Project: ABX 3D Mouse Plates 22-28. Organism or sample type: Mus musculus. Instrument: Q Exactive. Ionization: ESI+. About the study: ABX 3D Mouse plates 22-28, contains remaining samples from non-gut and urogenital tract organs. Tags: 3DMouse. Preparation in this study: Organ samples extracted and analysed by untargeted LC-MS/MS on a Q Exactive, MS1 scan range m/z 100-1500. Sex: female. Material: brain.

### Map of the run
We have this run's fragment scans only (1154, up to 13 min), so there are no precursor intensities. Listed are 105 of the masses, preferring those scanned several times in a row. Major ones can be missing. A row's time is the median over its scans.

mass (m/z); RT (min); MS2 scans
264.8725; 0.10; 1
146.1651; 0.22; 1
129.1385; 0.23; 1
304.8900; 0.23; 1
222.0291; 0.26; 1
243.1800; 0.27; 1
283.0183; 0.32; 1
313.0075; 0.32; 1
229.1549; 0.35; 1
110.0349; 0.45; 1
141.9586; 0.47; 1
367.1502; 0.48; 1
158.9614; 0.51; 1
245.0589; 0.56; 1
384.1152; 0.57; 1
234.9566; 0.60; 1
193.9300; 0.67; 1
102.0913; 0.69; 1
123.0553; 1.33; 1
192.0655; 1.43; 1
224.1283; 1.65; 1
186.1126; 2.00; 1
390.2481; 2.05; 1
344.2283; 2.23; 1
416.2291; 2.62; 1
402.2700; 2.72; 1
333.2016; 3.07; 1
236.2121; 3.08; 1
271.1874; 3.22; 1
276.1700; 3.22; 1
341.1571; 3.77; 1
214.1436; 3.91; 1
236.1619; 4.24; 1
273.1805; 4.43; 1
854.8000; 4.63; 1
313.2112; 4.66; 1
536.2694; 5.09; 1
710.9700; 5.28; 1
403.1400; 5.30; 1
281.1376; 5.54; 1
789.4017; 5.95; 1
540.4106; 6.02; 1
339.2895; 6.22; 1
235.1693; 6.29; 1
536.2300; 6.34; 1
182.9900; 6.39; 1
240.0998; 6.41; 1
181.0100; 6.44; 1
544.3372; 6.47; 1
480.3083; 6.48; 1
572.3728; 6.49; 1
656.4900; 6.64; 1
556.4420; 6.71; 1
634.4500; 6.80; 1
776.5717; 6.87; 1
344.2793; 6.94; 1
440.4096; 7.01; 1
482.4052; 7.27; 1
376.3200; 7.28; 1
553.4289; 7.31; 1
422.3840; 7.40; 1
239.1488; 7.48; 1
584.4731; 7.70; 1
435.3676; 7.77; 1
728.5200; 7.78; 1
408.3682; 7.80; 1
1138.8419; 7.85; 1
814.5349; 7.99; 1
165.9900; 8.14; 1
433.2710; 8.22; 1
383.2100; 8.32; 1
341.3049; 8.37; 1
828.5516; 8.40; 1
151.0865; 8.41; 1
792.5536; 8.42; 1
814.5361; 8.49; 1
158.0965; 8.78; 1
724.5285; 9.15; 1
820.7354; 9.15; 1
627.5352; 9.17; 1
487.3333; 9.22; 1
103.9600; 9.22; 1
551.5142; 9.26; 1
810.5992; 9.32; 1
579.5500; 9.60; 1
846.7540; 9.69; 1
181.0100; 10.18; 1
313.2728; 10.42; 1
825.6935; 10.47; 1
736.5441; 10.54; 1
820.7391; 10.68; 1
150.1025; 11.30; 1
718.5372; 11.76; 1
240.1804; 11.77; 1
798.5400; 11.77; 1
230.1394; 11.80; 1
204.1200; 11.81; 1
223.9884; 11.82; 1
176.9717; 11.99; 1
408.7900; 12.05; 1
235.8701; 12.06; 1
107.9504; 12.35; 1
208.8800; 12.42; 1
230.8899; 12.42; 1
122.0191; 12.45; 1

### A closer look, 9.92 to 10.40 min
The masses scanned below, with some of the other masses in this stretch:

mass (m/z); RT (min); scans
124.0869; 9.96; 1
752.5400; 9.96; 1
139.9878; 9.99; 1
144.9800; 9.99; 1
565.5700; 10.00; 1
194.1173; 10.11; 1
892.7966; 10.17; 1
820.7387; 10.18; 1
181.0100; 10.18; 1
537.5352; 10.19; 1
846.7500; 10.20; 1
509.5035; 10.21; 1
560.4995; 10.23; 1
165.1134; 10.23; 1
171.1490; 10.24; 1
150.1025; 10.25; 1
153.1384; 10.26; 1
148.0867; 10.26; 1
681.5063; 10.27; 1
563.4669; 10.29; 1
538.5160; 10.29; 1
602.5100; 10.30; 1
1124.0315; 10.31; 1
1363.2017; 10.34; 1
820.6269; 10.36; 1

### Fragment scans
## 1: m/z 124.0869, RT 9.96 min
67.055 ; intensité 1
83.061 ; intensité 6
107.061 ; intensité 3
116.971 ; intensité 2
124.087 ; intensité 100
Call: The ion is C6H10N3+. Confidence 1.00.
Peak assignments:
- 67.055 C5H7+ loss of CH3N3
- 83.061 C4H7N2+ loss of C2H3N
- 107.061 C6H7N2+ loss of NH3
- 124.087 C6H10N3+ (precursor)

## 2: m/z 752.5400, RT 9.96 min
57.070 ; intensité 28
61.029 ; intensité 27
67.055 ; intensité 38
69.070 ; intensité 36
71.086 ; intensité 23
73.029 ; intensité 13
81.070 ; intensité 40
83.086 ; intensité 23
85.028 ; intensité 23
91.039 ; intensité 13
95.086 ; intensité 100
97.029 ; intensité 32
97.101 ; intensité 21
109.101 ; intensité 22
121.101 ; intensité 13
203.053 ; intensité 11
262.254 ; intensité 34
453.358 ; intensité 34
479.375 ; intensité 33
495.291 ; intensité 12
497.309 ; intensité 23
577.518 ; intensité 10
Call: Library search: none. No confident formula. By mass alone: 121.101 C9H13+, 109.101 C8H13+, 97.101 C7H13+, 97.029 C5H5O2+, 95.086 C7H11+, 91.039 C3H7O3+, 85.028 C4H5O2+, 83.086 C6H11+, 81.070 C6H9+, 73.029 C3H5O2+, 71.086 C5H11+, 69.070 C5H9+, 67.055 C5H7+, 61.029 C2H5O2+, 57.070 C4H9+.

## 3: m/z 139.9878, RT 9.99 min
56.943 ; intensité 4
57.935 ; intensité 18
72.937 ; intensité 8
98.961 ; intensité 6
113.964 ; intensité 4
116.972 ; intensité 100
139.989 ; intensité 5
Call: Reads as inorganic or metal-containing ion. Confidence 0.80.

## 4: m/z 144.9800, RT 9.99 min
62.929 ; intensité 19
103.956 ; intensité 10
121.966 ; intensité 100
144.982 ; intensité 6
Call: Reads as inorganic or metal-containing ion. This scan alone may not settle the call. Confidence 0.78.

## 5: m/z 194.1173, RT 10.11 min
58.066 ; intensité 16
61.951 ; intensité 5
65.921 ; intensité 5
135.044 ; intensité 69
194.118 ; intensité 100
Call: C11H16NO2+; most likely C11H15NO2 as [M+H]+. No structure assigned. Confidence 0.91.
Peak assignments:
- 58.066 C3H8N+
- 135.044 C8H7O2+ loss of C3H9N
- 194.118 C11H16NO2+ (precursor)
Candidates for C11H15NO2 [M+H]+, with the chance of each:
- 22% 1,3-Benzodioxolylbutanamine, CCC(N)Cc1ccc2c(c1)OCO2
- 4% 3-[[ethyl(methyl)amino]methyl]benzoic acid, CCN(C)Cc1cccc(C(=O)O)c1
- 3% CNC(C)Cc1cccc(C(=O)O)c1 (in silico)
- 71% none of these

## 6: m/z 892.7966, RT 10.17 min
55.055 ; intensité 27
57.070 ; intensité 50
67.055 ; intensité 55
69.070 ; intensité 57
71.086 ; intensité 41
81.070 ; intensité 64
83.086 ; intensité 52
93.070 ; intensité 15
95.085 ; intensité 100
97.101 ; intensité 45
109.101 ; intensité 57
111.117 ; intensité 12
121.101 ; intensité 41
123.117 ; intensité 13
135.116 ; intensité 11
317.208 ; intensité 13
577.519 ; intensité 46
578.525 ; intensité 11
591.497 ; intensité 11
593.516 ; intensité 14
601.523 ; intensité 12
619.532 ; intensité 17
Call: Tentatively CCCCCC=CCC=CCCCCCCCC(=O)OCC(CO)OC(=O)CCCCCCCC(CCCCCCCCC)OC(=O)CCCCCCCCCCCCCCC or a related isomer (C55H102O7, [M+NH4]+). Confidence 0.51.
Peak assignments:
- 55.055 C4H7+
- 57.070 C4H9+
- 67.055 C5H7+
- 69.070 C5H9+
- 71.086 C5H11+
- 81.070 C6H9+
- 83.086 C6H11+
- 93.070 C7H9+
- 95.085 C7H11+
- 97.101 C7H13+
- 109.101 C8H13+
- 111.117 C8H15+
- 121.101 C9H13+
- 123.117 C9H15+
- 135.116 C10H15+
- 577.519 C37H69O4+
- 591.497 C37H67O5+
- 593.516 C37H69O5+
- 619.532 C39H71O5+

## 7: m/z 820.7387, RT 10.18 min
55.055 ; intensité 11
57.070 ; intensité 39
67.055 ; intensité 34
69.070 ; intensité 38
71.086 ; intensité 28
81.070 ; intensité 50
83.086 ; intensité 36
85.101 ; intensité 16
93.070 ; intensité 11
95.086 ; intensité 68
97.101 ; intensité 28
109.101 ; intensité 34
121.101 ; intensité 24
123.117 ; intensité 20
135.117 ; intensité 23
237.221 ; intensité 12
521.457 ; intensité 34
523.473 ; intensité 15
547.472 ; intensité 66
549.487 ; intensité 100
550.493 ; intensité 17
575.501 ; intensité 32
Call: triacylglycerol; TG 48:2; C51H94O6; [M+NH4]+.
Peak assignments:
- 55.055 C4H7+
- 57.070 C4H9+
- 67.055 C5H7+
- 69.070 C5H9+
- 71.086 C5H11+
- 81.070 C6H9+
- 83.086 C6H11+
- 85.101 C6H13+
- 93.070 C7H9+
- 95.086 C7H11+
- 97.101 C7H13+
- 109.101 C8H13+
- 121.101 C9H13+
- 123.117 C9H15+
- 135.117 C10H15+
- 237.221 C16H29O+
- 521.457 C33H61O4+
- 523.473 C33H63O4+
- 547.472 C35H63O4+
- 549.487 C35H65O4+
- 575.501 C37H67O4+

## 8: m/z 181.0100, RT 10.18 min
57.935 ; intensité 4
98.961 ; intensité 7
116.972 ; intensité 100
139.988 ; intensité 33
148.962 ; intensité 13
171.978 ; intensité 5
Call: Reads as inorganic or metal-containing ion. Confidence 0.80.

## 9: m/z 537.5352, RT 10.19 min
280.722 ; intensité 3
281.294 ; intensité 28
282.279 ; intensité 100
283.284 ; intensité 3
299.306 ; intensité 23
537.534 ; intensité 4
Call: [M+H]+ of C34H68N2O2; probably N-[2-(hexadecanoylamino)ethyl]hexadecanamide, CCCCCCCCCCCCCCCC(=O)NCCNC(=O)CCCCCCCCCCCCCCC or a near isomer. Confidence 0.73.
Peak assignments:
- 281.294 C18H37N2+
- 282.279 C18H36NO+
- 299.306 C18H39N2O+
- 537.534 C34H69N2O2+ (precursor)

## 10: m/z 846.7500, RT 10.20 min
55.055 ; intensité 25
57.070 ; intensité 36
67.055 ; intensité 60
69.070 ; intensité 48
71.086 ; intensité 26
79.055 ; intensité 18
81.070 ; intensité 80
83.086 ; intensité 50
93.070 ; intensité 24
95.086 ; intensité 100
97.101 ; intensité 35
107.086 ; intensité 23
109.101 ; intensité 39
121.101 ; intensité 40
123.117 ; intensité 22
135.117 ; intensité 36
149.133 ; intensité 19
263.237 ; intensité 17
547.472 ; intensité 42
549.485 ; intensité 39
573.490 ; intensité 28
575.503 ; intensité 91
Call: [M+NH4]+ of TG 50:3, C53H96O6 (rule-based lipid annotation).
Peak assignments:
- 55.055 C4H7+
- 57.070 C4H9+
- 67.055 C5H7+
- 69.070 C5H9+
- 71.086 C5H11+
- 79.055 C6H7+
- 81.070 C6H9+
- 83.086 C6H11+
- 93.070 C7H9+
- 95.086 C7H11+
- 97.101 C7H13+
- 107.086 C8H11+
- 109.101 C8H13+
- 121.101 C9H13+
- 123.117 C9H15+
- 135.117 C10H15+
- 149.133 C11H17+
- 263.237 C18H31O+
- 547.472 C35H63O4+
- 573.490 C37H65O4+
- 575.503 C37H67O4+

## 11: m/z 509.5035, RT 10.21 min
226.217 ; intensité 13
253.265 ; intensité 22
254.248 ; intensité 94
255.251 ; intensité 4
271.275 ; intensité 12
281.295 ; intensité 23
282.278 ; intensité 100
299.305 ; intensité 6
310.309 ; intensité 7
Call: C32H65N2O2+; most likely C32H64N2O2 as [M+H]+. No structure assigned. Confidence 0.94.
Peak assignments:
- 226.217 C14H28NO+
- 253.265 C16H33N2+
- 254.248 C16H32NO+
- 271.275 C16H35N2O+
- 281.295 C18H37N2+
- 282.278 C18H36NO+
- 299.305 C18H39N2O+
- 310.309 C20H40NO+
Candidates for C32H64N2O2 [M+H]+, with the chance of each:
- 50% N-[2-(tetradecanoylamino)ethyl]hexadecanamide, CCCCCCCCCCCCCCCC(=O)NCCNC(=O)CCCCCCCCCCCCC
- 50% none of these

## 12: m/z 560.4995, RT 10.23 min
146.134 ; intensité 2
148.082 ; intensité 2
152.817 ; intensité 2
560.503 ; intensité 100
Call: The ion is C34H67NNaO3+. Another ion of the same compound would help confirm this.

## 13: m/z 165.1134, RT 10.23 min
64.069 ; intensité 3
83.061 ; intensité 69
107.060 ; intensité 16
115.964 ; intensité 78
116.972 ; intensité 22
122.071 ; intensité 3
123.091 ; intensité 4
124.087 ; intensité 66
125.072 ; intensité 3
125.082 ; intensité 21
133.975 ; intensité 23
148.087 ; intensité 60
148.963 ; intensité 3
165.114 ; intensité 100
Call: Tentative composition C8H13N4+. Confidence 0.88.
Peak assignments:
- 83.061 C4H7N2+ loss of C4H6N2
- 107.060 C6H7N2+ loss of C2H6N2
- 123.091 C7H11N2+ loss of CH2N2
- 124.087 C6H10N3+ loss of C2H3N
- 125.082 C5H9N4+ loss of C3H4
- 148.087 C8H10N3+ loss of NH3
- 165.114 C8H13N4+ (precursor)

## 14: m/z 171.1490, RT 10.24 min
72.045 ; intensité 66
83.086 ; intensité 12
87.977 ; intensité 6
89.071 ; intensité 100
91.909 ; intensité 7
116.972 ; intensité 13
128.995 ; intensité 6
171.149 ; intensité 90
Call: C9H19N2O+; most likely C9H18N2O as [M+H]+. No structure assigned. Confidence 0.88.
Peak assignments:
- 72.045 C3H6NO+ loss of C6H13N
- 83.086 C6H11+ loss of C3H8N2O
- 89.071 C3H9N2O+ loss of C6H10
- 171.149 C9H19N2O+ (precursor)
Candidates for C9H18N2O [M+H]+, with the chance of each:
- 19% 3-Cyclohexyl-1,1-dimethylurea, CN(C)C(=O)NC1CCCCC1
- 81% none of these

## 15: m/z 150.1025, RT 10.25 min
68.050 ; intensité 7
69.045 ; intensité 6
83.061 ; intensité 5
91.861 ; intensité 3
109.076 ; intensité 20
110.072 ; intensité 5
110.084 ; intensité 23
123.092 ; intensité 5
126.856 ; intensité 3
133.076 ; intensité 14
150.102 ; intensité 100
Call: The ion is C8H12N3+. Confidence 1.00.
Peak assignments:
- 68.050 C4H6N+ loss of C4H6N2
- 69.045 C3H5N2+ loss of C5H7N
- 83.061 C4H7N2+ loss of C4H5N
- 109.076 C6H9N2+ loss of C2H3N
- 110.072 C5H8N3+ loss of C3H4
- 123.092 C7H11N2+ loss of HCN
- 133.076 C8H9N2+ loss of NH3
- 150.102 C8H12N3+ (precursor)

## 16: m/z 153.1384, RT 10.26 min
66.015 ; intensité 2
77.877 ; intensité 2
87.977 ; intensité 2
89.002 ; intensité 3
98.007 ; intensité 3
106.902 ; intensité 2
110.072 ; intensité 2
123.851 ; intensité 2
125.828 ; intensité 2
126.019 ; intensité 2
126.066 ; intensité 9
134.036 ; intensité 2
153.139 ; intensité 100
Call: The ion is C9H17N2+. Another ion of the same compound would help confirm this.

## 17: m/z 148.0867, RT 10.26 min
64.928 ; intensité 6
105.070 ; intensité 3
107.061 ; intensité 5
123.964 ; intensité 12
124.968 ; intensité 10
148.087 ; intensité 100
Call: Tentative composition C8H10N3+.

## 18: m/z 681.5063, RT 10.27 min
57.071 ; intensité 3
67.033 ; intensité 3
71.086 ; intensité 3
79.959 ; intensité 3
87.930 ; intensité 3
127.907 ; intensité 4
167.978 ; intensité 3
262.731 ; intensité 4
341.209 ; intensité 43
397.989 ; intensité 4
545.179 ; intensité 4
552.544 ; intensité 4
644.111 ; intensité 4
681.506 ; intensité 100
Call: Tentative composition C41H70NaO6+.
Peak assignments:
- 57.071 C4H9+
- 71.086 C5H11+
- 341.209 C20H30NaO3+
- 681.506 C41H70NaO6+ (precursor)

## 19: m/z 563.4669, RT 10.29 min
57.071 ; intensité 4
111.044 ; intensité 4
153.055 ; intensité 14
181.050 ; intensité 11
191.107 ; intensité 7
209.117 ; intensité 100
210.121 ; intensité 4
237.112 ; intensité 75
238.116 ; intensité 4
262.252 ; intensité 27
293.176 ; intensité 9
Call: The ion is C35H63O5+. Confidence 0.98.
Peak assignments:
- 111.044 C6H7O2+
- 153.055 C8H9O3+
- 181.050 C9H9O4+
- 191.107 C12H15O2+
- 209.117 C12H17O3+
- 237.112 C13H17O4+
- 293.176 C17H25O4+

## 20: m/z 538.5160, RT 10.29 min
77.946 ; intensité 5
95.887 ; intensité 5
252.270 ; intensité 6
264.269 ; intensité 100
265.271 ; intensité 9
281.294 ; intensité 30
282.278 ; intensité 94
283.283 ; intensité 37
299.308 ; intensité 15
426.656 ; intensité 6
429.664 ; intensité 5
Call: A weak lead: Cer 34:1;O2, C34H67NO3, [M+H]+. Confidence 0.69.
Peak assignments:
- 264.269 C18H34N+
- 282.278 C18H36NO+

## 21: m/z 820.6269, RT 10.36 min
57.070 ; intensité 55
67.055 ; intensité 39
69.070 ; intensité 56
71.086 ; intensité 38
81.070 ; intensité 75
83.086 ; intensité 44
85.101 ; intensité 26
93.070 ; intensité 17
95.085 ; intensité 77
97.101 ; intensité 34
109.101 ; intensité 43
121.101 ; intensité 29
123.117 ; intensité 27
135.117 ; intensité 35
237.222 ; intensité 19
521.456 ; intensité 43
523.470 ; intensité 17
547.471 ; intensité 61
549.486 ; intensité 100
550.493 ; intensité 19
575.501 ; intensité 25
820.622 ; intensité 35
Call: Tentative composition C46H87NNaO9+. Another ion of the same compound would help confirm this. Confidence 0.77.
Peak assignments:
- 57.070 C4H9+
- 67.055 C5H7+
- 69.070 C5H9+
- 71.086 C5H11+
- 81.070 C6H9+
- 83.086 C6H11+
- 85.101 C6H13+
- 93.070 C7H9+
- 95.085 C7H11+
- 97.101 C7H13+
- 109.101 C8H13+
- 121.101 C9H13+
- 123.117 C9H15+
- 135.117 C10H15+
- 237.222 C16H29O+
- 575.501 C35H68NaO4+
- 820.622 C46H87NNaO9+ (precursor)

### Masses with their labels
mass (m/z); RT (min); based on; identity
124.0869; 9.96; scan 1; C6H10N3+
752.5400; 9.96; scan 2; unknown
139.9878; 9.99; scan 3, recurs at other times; probably an inorganic or metal-containing ion (perhaps background, or a peak's tail)
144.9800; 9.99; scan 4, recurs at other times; probably an inorganic or metal-containing ion (perhaps background, or a peak's tail)
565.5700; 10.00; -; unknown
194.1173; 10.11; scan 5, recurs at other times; probably C11H15NO2 [M+H]+ (perhaps background, or a peak's tail)
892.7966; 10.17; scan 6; tentatively CCCCCC=CCC=CCCCCCCCC(=O)OCC(CO)OC(=O)CCCCCCCC(CCCCCCCCC)OC(=O)CCCCCCCCCCCCCCC or an isomer, C55H102O7 [M+NH4]+
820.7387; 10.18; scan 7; TG 48:2, C51H94O6 [M+NH4]+
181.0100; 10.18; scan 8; probably an inorganic or metal-containing ion
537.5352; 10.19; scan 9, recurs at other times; likely N-[2-(hexadecanoylamino)ethyl]hexadecanamide or an isomer, C34H68N2O2 [M+H]+, usually a lab contaminant (perhaps background, or a peak's tail)
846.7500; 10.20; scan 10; TG 50:3, C53H96O6 [M+NH4]+
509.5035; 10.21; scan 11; probably C32H64N2O2 [M+H]+
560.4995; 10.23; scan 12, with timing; probably [M+Na]+ of the molecule that gives 538.5160 (tentatively Cer 34:1;O2)
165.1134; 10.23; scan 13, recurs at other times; tentatively C8H13N4+ (perhaps background, or a peak's tail)
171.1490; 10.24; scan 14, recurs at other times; probably C9H18N2O [M+H]+ (perhaps background, or a peak's tail)
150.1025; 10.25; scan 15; C8H12N3+
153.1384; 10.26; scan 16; probably C9H17N2+
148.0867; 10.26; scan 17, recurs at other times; tentatively C8H10N3+ (perhaps background, or a peak's tail)
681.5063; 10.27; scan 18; tentatively C41H70NaO6+
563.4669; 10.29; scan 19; C35H63O5+
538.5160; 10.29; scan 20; tentatively Cer 34:1;O2, C34H67NO3 [M+H]+
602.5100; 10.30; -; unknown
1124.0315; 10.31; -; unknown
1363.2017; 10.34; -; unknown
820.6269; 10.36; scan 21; tentatively C46H87NNaO9+

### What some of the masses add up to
- At 10.29 min, 2 masses probably come from one molecule, tentatively Cer 34:1;O2 (C34H67NO3): 538.5160 [M+H]+ and 560.4995 [M+Na]+.